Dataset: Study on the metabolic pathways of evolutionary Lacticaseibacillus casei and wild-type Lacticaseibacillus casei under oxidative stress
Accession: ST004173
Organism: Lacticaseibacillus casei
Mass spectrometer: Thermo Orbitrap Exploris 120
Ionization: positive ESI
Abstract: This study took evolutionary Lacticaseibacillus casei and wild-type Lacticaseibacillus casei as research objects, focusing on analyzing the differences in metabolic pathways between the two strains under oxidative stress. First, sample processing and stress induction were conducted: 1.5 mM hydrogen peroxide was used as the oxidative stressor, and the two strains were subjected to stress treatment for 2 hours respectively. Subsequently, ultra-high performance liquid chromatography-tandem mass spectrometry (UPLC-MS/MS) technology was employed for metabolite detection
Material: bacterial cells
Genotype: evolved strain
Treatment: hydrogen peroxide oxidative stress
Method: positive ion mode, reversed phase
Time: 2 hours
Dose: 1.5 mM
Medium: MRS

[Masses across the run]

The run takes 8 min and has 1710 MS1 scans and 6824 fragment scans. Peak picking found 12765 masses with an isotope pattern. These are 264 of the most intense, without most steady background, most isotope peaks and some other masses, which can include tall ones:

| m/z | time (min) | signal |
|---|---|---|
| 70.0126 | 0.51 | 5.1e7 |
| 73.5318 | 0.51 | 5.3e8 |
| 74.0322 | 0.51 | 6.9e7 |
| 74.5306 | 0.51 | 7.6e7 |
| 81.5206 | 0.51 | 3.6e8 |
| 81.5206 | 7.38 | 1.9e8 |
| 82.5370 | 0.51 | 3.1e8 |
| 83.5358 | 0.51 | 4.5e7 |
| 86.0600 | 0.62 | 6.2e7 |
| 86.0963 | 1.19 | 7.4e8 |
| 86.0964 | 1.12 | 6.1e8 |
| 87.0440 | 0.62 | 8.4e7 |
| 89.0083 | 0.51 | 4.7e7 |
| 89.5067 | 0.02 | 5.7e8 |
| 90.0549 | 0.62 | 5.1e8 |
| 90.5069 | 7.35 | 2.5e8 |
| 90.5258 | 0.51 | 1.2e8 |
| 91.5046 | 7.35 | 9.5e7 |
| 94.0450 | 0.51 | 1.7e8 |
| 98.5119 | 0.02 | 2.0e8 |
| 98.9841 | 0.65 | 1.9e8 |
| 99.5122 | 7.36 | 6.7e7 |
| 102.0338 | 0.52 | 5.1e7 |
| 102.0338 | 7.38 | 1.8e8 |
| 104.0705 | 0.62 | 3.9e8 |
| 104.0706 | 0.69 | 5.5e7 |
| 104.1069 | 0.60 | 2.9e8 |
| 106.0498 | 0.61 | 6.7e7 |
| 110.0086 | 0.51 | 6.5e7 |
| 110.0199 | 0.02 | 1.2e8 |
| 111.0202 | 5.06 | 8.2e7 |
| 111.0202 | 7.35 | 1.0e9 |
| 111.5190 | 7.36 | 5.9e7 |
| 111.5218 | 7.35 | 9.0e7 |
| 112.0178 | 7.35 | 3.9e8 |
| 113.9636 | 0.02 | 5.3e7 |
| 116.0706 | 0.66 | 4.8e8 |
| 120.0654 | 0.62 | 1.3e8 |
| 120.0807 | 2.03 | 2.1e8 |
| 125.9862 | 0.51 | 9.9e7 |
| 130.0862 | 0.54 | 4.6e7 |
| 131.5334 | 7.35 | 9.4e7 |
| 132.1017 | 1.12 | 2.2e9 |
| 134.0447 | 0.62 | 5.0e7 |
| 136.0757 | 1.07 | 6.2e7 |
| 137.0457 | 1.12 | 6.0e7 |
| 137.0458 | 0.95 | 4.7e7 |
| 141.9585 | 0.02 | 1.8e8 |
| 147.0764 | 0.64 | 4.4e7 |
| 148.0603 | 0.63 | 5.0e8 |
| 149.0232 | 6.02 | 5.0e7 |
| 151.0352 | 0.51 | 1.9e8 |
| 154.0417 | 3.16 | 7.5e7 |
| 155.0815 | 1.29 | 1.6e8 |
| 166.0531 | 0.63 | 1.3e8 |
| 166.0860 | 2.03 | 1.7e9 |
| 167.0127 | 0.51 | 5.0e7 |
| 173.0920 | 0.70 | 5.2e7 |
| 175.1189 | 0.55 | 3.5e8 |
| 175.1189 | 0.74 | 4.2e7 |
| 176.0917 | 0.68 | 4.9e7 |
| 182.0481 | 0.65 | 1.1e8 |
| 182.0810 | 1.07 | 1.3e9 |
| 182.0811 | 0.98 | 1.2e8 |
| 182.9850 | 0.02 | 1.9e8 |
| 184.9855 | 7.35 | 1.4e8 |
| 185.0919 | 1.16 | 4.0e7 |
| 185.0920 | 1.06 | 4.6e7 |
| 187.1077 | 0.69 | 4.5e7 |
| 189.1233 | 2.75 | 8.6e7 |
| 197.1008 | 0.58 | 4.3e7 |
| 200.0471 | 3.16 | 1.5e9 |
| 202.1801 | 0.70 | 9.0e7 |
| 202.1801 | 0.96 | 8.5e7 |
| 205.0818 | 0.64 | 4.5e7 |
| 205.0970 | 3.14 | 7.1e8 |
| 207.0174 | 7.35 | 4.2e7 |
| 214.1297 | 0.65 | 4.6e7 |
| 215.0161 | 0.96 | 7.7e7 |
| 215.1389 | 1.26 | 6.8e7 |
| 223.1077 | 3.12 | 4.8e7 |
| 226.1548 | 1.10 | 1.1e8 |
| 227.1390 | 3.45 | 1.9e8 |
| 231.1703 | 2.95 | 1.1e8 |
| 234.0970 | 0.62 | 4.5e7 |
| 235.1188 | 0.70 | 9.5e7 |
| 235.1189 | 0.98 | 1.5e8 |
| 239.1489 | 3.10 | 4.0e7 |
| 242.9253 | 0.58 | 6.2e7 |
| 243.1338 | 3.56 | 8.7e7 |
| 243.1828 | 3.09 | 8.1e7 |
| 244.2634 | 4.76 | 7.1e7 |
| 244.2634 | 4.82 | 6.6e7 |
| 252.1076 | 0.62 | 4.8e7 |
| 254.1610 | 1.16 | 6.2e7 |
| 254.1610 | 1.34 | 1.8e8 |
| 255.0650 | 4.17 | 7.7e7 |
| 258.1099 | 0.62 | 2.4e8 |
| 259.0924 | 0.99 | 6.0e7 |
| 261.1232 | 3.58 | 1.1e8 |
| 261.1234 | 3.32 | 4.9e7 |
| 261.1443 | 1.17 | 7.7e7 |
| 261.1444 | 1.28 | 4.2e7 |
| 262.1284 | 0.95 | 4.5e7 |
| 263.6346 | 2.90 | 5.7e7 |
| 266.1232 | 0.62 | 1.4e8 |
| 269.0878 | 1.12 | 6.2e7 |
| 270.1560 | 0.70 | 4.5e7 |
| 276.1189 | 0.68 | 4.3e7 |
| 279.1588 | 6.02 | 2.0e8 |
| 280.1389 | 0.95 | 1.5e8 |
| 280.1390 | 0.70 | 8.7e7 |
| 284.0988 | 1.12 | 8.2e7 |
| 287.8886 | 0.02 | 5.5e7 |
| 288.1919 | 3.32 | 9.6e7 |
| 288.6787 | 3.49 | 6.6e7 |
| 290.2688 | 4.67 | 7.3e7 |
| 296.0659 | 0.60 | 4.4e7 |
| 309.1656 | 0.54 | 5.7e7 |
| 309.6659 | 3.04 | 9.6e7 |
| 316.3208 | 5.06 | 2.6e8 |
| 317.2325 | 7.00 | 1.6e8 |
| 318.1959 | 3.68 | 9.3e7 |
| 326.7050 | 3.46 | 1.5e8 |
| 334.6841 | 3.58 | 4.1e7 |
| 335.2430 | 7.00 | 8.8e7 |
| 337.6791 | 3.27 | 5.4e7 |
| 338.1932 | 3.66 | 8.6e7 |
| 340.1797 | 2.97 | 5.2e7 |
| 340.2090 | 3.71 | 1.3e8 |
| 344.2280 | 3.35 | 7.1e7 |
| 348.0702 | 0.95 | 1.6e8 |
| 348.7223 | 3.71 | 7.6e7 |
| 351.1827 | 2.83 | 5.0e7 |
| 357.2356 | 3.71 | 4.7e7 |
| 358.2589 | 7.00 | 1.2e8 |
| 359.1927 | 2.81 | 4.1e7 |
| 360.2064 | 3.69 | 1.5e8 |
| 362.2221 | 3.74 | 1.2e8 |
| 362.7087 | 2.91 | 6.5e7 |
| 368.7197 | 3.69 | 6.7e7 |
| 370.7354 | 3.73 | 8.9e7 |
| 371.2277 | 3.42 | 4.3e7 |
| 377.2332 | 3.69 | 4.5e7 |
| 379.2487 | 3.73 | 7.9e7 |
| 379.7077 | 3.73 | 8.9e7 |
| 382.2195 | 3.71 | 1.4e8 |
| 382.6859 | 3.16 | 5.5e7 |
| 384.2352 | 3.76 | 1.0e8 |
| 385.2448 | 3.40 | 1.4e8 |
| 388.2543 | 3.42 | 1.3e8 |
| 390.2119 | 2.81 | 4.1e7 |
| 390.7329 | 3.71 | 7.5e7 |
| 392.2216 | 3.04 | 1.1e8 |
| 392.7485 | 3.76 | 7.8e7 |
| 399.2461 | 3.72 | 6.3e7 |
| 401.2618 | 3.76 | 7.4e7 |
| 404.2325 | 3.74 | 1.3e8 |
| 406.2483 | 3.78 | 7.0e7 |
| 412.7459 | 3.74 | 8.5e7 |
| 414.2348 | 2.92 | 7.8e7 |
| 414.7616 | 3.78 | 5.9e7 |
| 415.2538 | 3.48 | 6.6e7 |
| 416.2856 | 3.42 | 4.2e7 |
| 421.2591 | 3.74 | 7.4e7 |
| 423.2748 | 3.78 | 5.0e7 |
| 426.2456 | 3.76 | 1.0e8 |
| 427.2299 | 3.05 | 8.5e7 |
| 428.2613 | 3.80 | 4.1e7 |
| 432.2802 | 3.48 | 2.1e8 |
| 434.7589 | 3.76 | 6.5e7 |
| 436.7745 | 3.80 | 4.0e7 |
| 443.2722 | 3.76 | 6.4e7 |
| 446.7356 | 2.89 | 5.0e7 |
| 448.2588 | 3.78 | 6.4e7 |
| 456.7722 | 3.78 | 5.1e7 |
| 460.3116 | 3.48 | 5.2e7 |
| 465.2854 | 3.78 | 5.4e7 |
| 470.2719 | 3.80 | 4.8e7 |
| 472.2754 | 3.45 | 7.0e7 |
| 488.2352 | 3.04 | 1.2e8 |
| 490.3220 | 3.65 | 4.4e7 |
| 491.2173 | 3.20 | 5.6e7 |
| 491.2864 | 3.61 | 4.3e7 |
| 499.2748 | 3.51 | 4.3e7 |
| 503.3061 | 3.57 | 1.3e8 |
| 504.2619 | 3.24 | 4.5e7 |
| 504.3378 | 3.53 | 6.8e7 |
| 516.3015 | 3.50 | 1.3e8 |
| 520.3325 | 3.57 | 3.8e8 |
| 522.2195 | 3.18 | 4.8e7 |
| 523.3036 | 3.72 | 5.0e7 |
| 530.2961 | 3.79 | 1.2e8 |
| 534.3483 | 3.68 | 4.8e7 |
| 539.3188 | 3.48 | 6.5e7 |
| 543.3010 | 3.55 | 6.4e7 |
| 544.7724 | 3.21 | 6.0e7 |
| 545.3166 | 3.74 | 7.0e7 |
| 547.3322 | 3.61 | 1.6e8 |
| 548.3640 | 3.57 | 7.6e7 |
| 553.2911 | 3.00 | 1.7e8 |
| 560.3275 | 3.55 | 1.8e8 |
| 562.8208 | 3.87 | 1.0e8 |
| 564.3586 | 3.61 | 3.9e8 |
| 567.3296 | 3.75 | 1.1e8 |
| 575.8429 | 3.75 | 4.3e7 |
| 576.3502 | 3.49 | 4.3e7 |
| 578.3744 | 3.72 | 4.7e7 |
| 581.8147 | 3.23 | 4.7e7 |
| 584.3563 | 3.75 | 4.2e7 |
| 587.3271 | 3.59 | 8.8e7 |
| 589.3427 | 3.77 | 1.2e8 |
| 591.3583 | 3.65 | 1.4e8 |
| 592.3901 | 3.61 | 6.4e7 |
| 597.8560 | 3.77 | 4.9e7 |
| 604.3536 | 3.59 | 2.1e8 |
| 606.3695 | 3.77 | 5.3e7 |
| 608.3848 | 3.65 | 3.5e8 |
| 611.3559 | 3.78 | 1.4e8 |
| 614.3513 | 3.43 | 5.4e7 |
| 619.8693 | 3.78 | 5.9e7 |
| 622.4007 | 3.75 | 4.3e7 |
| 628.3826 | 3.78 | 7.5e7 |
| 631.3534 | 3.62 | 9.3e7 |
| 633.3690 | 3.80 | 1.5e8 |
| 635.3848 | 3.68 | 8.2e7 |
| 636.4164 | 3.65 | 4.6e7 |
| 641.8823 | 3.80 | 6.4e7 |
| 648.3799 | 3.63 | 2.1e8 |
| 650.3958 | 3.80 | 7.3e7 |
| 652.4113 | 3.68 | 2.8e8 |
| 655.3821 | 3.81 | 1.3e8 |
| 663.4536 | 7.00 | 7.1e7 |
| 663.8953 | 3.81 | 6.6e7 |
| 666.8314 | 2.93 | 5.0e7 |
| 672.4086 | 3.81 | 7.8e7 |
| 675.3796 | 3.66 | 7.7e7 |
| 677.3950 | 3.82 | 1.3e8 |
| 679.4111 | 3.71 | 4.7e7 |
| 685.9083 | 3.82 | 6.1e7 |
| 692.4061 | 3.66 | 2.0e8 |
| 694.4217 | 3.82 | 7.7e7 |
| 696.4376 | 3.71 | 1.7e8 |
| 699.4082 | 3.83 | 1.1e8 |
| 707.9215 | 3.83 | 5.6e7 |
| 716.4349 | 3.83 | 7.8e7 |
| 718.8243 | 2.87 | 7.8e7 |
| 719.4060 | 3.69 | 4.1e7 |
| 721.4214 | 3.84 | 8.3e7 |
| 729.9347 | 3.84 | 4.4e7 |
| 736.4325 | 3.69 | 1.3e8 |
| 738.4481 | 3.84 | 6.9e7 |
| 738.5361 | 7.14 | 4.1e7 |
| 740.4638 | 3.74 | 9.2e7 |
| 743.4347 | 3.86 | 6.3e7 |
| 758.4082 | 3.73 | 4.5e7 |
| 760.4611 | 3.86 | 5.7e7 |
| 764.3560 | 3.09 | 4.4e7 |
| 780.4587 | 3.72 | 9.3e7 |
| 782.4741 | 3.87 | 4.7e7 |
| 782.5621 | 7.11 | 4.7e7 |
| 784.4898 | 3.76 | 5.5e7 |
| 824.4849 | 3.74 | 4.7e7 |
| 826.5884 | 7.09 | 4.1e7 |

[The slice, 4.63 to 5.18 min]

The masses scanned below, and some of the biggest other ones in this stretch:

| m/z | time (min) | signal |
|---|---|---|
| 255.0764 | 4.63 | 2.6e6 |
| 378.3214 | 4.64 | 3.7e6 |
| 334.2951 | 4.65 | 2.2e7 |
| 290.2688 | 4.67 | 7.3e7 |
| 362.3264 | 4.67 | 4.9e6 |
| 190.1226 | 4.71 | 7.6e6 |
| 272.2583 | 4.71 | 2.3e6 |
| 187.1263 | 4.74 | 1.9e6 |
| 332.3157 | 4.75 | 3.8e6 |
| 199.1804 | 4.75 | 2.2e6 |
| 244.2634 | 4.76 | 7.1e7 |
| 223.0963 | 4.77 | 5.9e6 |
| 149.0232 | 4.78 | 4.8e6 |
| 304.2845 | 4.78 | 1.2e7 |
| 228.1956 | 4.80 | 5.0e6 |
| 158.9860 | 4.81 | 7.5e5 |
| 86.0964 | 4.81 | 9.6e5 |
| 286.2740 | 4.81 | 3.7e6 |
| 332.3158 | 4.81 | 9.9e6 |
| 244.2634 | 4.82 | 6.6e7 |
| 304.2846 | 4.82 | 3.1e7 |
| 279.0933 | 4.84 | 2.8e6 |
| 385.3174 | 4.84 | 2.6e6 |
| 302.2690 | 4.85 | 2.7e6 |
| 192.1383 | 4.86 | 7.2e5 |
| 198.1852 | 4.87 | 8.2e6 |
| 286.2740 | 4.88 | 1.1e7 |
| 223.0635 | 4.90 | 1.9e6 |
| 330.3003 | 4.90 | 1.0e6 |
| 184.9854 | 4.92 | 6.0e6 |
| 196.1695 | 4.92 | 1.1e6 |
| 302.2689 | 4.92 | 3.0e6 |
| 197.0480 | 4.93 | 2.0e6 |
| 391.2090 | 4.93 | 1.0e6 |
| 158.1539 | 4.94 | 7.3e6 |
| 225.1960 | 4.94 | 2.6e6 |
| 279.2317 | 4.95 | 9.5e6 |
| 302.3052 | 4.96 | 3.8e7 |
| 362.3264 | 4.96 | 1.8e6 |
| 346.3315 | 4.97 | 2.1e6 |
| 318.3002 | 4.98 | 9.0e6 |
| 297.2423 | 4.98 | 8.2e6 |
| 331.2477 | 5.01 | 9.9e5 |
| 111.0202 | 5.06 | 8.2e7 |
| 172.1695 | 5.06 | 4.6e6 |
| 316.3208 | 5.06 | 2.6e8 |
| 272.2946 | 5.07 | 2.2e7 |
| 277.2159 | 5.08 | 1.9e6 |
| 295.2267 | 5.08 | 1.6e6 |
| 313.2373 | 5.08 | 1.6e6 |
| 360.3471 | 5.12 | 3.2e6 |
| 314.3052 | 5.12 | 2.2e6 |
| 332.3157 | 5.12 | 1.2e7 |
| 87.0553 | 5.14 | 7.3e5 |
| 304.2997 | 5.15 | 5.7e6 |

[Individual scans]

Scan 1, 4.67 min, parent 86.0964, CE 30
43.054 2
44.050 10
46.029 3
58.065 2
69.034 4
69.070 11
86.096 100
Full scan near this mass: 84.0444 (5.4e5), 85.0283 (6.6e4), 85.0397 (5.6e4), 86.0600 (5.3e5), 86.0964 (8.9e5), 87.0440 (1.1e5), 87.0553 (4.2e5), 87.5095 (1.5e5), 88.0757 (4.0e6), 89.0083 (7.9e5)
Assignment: C5H12N+; most likely C5H11N as [M+H]+. No structure assigned. (p = 0.89).
Annotated peaks: 43.054: C3H7+; 44.050: C2H6N+; 58.065: C3H8N+; 69.070: C5H9+; 86.096: C5H12N+ (precursor)
Structure candidates for C5H11N [M+H]+, most likely first: Piperidine, C1CCNCC1 18%; 2-Methylpyrrolidine, CC1CCCN1 3%; none of these 79%

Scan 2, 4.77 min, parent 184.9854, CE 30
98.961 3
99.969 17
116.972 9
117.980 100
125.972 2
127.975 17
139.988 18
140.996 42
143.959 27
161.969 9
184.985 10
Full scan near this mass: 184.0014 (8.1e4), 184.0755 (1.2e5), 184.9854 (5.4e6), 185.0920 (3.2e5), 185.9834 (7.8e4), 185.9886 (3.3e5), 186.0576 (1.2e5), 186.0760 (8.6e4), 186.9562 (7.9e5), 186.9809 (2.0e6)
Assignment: Reads as inorganic or metal-containing ion. (p = 0.80)

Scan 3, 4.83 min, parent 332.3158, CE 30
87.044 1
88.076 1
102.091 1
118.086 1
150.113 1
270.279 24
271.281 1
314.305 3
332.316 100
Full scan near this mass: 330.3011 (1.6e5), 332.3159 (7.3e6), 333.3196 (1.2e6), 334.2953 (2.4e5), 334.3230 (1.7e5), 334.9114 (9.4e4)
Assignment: C19H42NO3+; most likely C19H41NO3 as [M+H]+. No structure assigned. (p = 0.84).
Annotated peaks: 87.044: C4H7O2+; 88.076: C4H10NO+; 270.279: C17H36NO+; 314.305: C19H40NO2+; 332.316: C19H42NO3+ (precursor)
Structure candidates for C19H41NO3 [M+H]+, most likely first: CCCCCCCCCCCCCN(CCO)CCOCCO (in silico) 16%; none of these 84%

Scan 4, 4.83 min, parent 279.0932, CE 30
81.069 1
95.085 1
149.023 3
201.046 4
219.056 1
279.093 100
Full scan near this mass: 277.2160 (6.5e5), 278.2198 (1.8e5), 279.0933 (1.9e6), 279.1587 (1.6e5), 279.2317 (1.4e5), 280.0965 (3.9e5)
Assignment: Triphenylphosphine oxide, O=P(c1ccccc1)(c1ccccc1)c1ccccc1; C18H15OP, [M+H]+. No standard was run.

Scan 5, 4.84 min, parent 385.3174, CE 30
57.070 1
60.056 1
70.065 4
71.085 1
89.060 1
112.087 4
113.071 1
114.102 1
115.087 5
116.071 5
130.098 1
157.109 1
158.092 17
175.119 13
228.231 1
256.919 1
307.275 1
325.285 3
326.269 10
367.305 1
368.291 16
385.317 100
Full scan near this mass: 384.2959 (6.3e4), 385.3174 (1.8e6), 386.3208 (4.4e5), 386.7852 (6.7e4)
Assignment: C20H41N4O3+; most likely C20H40N4O3 as [M+H]+. No structure assigned. A better scan would help confirm this. (p = 0.78).
Annotated peaks: 57.070: C4H9+; 70.065: C4H8N+; 71.085: C5H11+; 112.087: C5H10N3+; 113.071: C5H9N2O+; 114.102: C5H12N3+; 115.087: C5H11N2O+; 116.071: C5H10NO2+; 157.109: C6H13N4O+; 158.092: C6H12N3O2+; 175.119: C6H15N4O2+; 307.275: C19H35N2O+; 325.285: C19H37N2O2+; 326.269: C19H36NO3+; 368.291: C20H38N3O3+; 385.317: C20H41N4O3+ (precursor)

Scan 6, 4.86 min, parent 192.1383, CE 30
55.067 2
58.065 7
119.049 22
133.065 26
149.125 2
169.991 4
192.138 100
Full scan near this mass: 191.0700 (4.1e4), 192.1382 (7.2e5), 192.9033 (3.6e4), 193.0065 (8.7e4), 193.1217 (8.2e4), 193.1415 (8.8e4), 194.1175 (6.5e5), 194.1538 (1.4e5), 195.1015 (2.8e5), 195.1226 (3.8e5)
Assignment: C12H18NO+; most likely C12H17NO as [M+H]+. No structure assigned. (p = 0.95).
Annotated peaks: 58.065: C3H8N+; 119.049: C8H7O+; 133.065: C9H9O+; 192.138: C12H18NO+ (precursor)
Structure candidates for C12H17NO [M+H]+, most likely first: DEET, CCN(CC)C(=O)c1cccc(C)c1 33%; none of these 67%

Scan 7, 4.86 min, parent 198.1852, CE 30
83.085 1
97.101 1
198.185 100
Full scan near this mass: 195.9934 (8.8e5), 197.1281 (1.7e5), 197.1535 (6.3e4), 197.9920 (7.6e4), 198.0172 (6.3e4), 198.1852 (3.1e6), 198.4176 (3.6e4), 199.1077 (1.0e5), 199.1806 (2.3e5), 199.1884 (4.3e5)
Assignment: Best ion formula, uncertain: C12H24NO+. A better scan would help confirm this. (p = 0.82).
Annotated peaks: 83.085: C6H11+; 97.101: C7H13+; 198.185: C12H24NO+ (precursor)

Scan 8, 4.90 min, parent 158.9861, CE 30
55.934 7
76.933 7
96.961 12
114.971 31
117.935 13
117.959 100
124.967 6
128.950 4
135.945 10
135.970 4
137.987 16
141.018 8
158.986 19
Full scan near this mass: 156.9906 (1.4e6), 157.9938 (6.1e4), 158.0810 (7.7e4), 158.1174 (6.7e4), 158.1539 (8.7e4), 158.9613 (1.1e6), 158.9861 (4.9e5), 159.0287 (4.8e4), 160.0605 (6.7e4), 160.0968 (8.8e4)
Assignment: Reads as inorganic or metal-containing ion. (p = 0.80) The spectrum may be mixed.

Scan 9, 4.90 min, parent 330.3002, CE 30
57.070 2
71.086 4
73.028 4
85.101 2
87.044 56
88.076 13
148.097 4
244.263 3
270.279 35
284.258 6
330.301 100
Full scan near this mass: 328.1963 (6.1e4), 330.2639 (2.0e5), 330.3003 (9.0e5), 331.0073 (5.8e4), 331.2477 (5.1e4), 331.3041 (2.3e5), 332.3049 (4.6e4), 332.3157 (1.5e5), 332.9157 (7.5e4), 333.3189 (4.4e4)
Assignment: Composition C19H40NO3+; not identified further. (p = 0.98).
Annotated peaks: 57.070: C4H9+; 71.086: C5H11+; 73.028: C3H5O2+; 87.044: C4H7O2+; 88.076: C4H10NO+; 148.097: C6H14NO3+; 244.263: C15H34NO+; 270.279: C17H36NO+; 284.258: C17H34NO2+; 330.301: C19H40NO3+ (precursor)
Structure candidates for C19H39NO3 [M+H]+, most likely first: CCCCCCCCCCCCCN(CCO)CCOC(C)=O (in silico) 14%; none of these 86%

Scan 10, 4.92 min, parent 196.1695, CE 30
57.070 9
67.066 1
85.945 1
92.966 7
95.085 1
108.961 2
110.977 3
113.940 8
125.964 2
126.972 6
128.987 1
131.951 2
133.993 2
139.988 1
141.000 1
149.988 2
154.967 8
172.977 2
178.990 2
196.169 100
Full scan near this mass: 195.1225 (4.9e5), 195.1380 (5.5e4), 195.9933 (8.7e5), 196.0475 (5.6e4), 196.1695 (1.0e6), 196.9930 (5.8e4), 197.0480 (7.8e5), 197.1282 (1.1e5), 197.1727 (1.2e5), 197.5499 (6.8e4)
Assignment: Low-mass fragments fit 95.085 C7H11+, 57.070 C4H9+. The spectrum may be mixed.

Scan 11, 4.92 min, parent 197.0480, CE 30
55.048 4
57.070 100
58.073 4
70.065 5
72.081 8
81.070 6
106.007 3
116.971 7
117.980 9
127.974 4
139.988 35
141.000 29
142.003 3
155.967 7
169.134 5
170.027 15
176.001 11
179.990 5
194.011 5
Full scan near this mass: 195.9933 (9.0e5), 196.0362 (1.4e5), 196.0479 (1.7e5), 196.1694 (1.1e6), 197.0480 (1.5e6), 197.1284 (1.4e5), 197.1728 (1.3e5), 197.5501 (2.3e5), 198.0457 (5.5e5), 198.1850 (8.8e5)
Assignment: Low-mass fragments fit 81.070 C6H9+, 70.065 C4H8N+, 57.070 C4H9+.

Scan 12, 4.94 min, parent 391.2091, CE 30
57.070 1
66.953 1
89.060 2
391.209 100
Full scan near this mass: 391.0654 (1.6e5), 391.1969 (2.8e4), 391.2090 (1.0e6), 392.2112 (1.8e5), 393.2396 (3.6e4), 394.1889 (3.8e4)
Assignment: [M+Na]+ of C20H32O6, probably Cc1cc(CCC(=O)OCCOCCOCCO)cc(C(C)(C)C)c1O. (p = 0.73). Class: Benzene and substituted derivatives. Another ion of the same compound would help confirm this.
Annotated peaks: 57.070: C4H9+ from *C(C)(C)C; 89.060: C4H9O2+ from *CCOCCO; 391.209: C20H32NaO6+ (precursor)

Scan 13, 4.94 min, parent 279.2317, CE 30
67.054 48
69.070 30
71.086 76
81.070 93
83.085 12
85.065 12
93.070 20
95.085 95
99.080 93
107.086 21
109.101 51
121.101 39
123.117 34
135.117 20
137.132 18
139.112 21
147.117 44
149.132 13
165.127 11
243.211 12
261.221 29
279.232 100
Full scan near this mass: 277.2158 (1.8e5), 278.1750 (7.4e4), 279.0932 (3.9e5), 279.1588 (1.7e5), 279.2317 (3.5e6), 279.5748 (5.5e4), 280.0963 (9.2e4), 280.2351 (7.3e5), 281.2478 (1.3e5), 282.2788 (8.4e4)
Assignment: Composition C18H31O2+; not identified further. (p = 1.00). Class: Fatty Acyls.
Annotated peaks: 67.054: C5H7+; 69.070: C5H9+; 71.086: C5H11+; 81.070: C6H9+; 83.085: C6H11+; 85.065: C5H9O+; 93.070: C7H9+; 95.085: C7H11+; 99.080: C6H11O+; 107.086: C8H11+; 109.101: C8H13+; 121.101: C9H13+; 123.117: C9H15+; 135.117: C10H15+; 137.132: C10H17+; 139.112: C9H15O+; 147.117: C11H15+; 149.132: C11H17+; 165.127: C11H17O+; 243.211: C18H27+; 261.221: C18H29O+; 279.232: C18H31O2+ (precursor)

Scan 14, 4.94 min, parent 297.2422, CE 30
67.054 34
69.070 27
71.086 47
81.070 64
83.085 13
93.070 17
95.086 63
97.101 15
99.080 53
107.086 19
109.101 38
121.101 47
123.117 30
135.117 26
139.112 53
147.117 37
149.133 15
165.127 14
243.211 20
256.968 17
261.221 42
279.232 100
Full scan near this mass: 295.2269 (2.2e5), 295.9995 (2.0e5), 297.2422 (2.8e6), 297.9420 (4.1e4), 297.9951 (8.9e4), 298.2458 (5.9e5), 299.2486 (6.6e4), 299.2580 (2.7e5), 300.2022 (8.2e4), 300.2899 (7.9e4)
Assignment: Likely the lipid FA 18:2;O (C18H32O3, [M+H]+). (p = 0.79).
Annotated peaks: 67.054: C5H7+; 69.070: C5H9+; 71.086: C5H11+; 81.070: C6H9+; 83.085: C6H11+; 93.070: C7H9+; 95.086: C7H11+; 97.101: C7H13+; 99.080: C6H11O+; 107.086: C8H11+; 109.101: C8H13+; 121.101: C9H13+; 123.117: C9H15+; 135.117: C10H15+; 139.112: C9H15O+; 147.117: C11H15+; 149.133: C11H17+; 165.127: C11H17O+; 243.211: C18H27+; 261.221: C18H29O+; 279.232: C18H31O2+

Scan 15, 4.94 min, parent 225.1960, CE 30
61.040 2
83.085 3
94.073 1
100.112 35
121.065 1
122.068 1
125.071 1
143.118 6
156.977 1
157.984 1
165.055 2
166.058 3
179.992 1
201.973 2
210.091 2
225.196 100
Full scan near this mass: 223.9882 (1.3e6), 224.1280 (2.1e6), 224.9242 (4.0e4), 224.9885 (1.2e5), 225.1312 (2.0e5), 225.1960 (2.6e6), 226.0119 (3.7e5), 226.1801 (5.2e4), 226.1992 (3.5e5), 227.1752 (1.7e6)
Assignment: Dicyclohexylurea, O=C(NC1CCCCC1)NC1CCCCC1; C13H24N2O, [M+H]+. No standard was run. (p = 0.94). Class: Organic carbonic acids and derivatives.
Annotated peaks: 83.085: C6H11+ from *C1CCCCC1; 100.112: C6H14N+ from *NC1CCCCC1; 143.118: C7H15N2O+ from *NC(=O)NC1CCCCC1; 225.196: C13H25N2O+ (precursor)
Structure candidates for C13H24N2O [M+H]+, most likely first: Dicyclohexylurea, O=C(NC1CCCCC1)NC1CCCCC1 94%; none of these 6%

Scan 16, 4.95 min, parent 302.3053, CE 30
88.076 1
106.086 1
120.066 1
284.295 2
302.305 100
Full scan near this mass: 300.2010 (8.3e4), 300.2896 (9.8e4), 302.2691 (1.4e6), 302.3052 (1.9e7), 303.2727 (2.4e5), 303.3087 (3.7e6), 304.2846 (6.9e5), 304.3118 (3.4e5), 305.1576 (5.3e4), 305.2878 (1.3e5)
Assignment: Composition C18H40NO2+; not identified further. (p = 1.00).
Annotated peaks: 284.295: C18H38NO+; 302.305: C18H40NO2+ (precursor)

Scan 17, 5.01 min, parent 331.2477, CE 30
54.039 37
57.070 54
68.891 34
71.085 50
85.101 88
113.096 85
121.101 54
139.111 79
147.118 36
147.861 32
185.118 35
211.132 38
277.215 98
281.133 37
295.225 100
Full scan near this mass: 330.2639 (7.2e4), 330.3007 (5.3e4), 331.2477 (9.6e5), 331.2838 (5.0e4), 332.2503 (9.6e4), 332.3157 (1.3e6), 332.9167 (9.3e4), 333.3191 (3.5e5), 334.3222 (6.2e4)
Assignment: C18H35O5+; most likely C18H34O5 as [M+H]+. No structure assigned. (p = 0.90). Class: Fatty Acyls.
Annotated peaks: 57.070: C4H9+; 71.085: C5H11+; 85.101: C6H13+; 113.096: C7H13O+; 121.101: C9H13+; 139.111: C9H15O+; 147.118: C11H15+; 277.215: C18H29O2+

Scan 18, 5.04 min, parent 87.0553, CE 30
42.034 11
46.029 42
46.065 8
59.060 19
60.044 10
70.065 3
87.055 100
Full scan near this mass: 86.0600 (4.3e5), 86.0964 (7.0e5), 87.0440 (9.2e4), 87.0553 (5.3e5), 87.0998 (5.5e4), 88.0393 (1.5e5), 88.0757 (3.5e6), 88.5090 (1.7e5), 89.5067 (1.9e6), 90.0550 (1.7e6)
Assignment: Composition C3H7N2O+; not identified further. (p = 1.00).
Annotated peaks: 42.034: C2H4N+; 46.029: CH4NO+; 59.060: C2H7N2+; 60.044: C2H6NO+; 87.055: C3H7N2O+ (precursor)

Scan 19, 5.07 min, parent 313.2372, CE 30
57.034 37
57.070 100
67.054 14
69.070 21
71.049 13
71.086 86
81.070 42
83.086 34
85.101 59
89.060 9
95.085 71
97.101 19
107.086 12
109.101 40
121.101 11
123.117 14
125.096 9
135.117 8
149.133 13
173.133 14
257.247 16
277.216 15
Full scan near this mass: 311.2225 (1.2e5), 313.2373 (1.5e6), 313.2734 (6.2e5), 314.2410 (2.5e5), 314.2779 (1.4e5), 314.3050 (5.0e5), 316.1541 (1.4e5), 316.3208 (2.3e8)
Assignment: Composition C18H33O4+; not identified further. (p = 0.95).
Annotated peaks: 57.034: C3H5O+; 57.070: C4H9+; 67.054: C5H7+; 69.070: C5H9+; 71.049: C4H7O+; 71.086: C5H11+; 81.070: C6H9+; 83.086: C6H11+; 85.101: C6H13+; 95.085: C7H11+; 97.101: C7H13+; 107.086: C8H11+; 109.101: C8H13+; 121.101: C9H13+; 123.117: C9H15+; 125.096: C8H13O+; 135.117: C10H15+; 149.133: C11H17+; 257.247: C16H33O2+; 277.216: C18H29O2+

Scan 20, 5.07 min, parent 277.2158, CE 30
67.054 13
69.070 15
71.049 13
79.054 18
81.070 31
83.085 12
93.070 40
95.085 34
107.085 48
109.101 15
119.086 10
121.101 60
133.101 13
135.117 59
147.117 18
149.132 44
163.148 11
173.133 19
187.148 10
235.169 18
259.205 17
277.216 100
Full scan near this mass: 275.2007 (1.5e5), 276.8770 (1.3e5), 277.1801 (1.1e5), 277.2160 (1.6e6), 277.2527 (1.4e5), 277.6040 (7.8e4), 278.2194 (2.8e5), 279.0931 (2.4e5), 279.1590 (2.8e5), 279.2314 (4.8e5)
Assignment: Comes out with scan 19, which has this ion among its fragments, so it may be a piece broken off in the ion source. Without that clue: Composition C18H29O2+; not identified further. (p = 1.00).
Annotated peaks: 67.054: C5H7+; 69.070: C5H9+; 71.049: C4H7O+; 79.054: C6H7+; 81.070: C6H9+; 83.085: C6H11+; 93.070: C7H9+; 95.085: C7H11+; 107.085: C8H11+; 109.101: C8H13+; 119.086: C9H11+; 121.101: C9H13+; 133.101: C10H13+; 135.117: C10H15+; 147.117: C11H15+; 149.132: C11H17+; 163.148: C12H19+; 173.133: C13H17+; 187.148: C14H19+; 235.169: C15H23O2+; 259.205: C18H27O+; 277.216: C18H29O2+ (precursor)

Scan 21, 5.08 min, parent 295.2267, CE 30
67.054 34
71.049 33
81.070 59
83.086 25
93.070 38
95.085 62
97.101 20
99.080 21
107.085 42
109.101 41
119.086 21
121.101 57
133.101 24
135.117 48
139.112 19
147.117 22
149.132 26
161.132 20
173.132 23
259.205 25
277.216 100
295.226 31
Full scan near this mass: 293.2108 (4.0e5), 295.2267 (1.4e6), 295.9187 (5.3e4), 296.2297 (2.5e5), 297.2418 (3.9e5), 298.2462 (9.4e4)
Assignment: Composition C18H31O3+; not identified further. (p = 1.00).
Annotated peaks: 67.054: C5H7+; 71.049: C4H7O+; 81.070: C6H9+; 83.086: C6H11+; 93.070: C7H9+; 95.085: C7H11+; 97.101: C7H13+; 99.080: C6H11O+; 107.085: C8H11+; 109.101: C8H13+; 119.086: C9H11+; 121.101: C9H13+; 133.101: C10H13+; 135.117: C10H15+; 139.112: C9H15O+; 147.117: C11H15+; 149.132: C11H17+; 161.132: C12H17+; 259.205: C18H27O+; 277.216: C18H29O2+; 295.226: C18H31O3+ (precursor)

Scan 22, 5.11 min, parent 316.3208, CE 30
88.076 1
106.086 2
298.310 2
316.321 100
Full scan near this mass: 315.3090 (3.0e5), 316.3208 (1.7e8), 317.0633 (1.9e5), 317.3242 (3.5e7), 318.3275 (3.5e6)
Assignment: Composition C19H42NO2+; not identified further. (p = 1.00).
Annotated peaks: 88.076: C4H10NO+; 106.086: C4H12NO2+; 298.310: C19H40NO+; 316.321: C19H42NO2+ (precursor)

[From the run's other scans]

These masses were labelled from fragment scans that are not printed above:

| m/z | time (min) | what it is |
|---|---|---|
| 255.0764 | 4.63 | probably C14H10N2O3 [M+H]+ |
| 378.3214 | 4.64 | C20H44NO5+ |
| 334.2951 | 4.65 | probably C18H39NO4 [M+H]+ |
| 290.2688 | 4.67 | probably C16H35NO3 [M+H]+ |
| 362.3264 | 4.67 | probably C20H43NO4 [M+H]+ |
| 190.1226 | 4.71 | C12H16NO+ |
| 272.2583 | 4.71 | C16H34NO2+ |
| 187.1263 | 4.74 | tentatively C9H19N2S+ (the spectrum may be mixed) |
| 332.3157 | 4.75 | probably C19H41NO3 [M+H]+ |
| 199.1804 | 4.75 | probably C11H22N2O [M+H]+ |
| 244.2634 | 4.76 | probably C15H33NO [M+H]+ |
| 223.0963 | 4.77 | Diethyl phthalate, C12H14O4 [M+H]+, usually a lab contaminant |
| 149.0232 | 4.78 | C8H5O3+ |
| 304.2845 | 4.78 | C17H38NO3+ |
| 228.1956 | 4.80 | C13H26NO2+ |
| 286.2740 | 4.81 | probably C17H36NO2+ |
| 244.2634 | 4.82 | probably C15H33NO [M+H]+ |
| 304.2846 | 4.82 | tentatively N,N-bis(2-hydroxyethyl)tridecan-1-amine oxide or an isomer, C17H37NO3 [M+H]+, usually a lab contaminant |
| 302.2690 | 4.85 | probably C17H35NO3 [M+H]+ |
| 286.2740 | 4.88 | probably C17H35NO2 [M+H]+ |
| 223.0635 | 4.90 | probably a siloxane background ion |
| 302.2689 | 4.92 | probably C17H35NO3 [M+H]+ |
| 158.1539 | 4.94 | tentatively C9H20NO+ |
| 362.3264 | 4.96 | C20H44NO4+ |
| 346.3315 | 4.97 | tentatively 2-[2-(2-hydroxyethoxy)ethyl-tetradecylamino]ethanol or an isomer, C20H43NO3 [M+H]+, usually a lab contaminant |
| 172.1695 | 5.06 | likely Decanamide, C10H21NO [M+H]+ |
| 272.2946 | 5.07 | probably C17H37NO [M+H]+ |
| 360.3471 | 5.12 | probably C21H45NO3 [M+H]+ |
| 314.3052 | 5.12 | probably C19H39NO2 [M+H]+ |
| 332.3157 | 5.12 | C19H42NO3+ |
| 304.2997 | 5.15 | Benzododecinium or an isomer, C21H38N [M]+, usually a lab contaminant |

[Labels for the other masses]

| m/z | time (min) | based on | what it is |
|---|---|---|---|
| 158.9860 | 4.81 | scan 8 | probably an inorganic or metal-containing ion |
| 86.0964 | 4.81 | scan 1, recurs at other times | probably C5H11N [M+H]+ (perhaps background, or a peak's tail) |
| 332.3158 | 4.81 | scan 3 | probably C19H41NO3 [M+H]+ |
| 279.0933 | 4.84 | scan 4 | likely Triphenylphosphine oxide, C18H15OP [M+H]+, usually a lab contaminant |
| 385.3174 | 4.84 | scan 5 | probably C20H40N4O3 [M+H]+ |
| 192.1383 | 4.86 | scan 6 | probably C12H17NO [M+H]+ |
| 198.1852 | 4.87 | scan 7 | tentatively C12H24NO+ |
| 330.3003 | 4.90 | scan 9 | C19H40NO3+ |
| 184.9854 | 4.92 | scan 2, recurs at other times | probably an inorganic or metal-containing ion (perhaps background, or a peak's tail) |
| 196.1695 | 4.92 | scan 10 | unlabelled |
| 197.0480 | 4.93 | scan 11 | unlabelled |
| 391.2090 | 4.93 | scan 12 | likely Cc1cc(CCC(=O)OCCOCCOCCO)cc(C(C)(C)C)c1O, C20H32O6 [M+Na]+, usually a lab contaminant |
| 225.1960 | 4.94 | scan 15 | Dicyclohexylurea, C13H24N2O [M+H]+, usually a lab contaminant |
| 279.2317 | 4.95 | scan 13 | C18H31O2+ |
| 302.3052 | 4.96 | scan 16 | C18H40NO2+ |
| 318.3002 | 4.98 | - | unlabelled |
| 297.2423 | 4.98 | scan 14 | likely FA 18:2;O, C18H32O3 [M+H]+ |
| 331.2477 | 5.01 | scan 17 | probably C18H34O5 [M+H]+ |
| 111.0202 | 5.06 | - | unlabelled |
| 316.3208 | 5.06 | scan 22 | C19H42NO2+ |
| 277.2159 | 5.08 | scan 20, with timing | C18H29O2+, probably an in-source fragment of the molecule that gives 313.2373 (C18H33O4+) |
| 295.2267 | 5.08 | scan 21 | C18H31O3+ |
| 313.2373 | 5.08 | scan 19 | C18H33O4+ |
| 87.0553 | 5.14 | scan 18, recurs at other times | C3H7N2O+ (perhaps background, or a peak's tail) |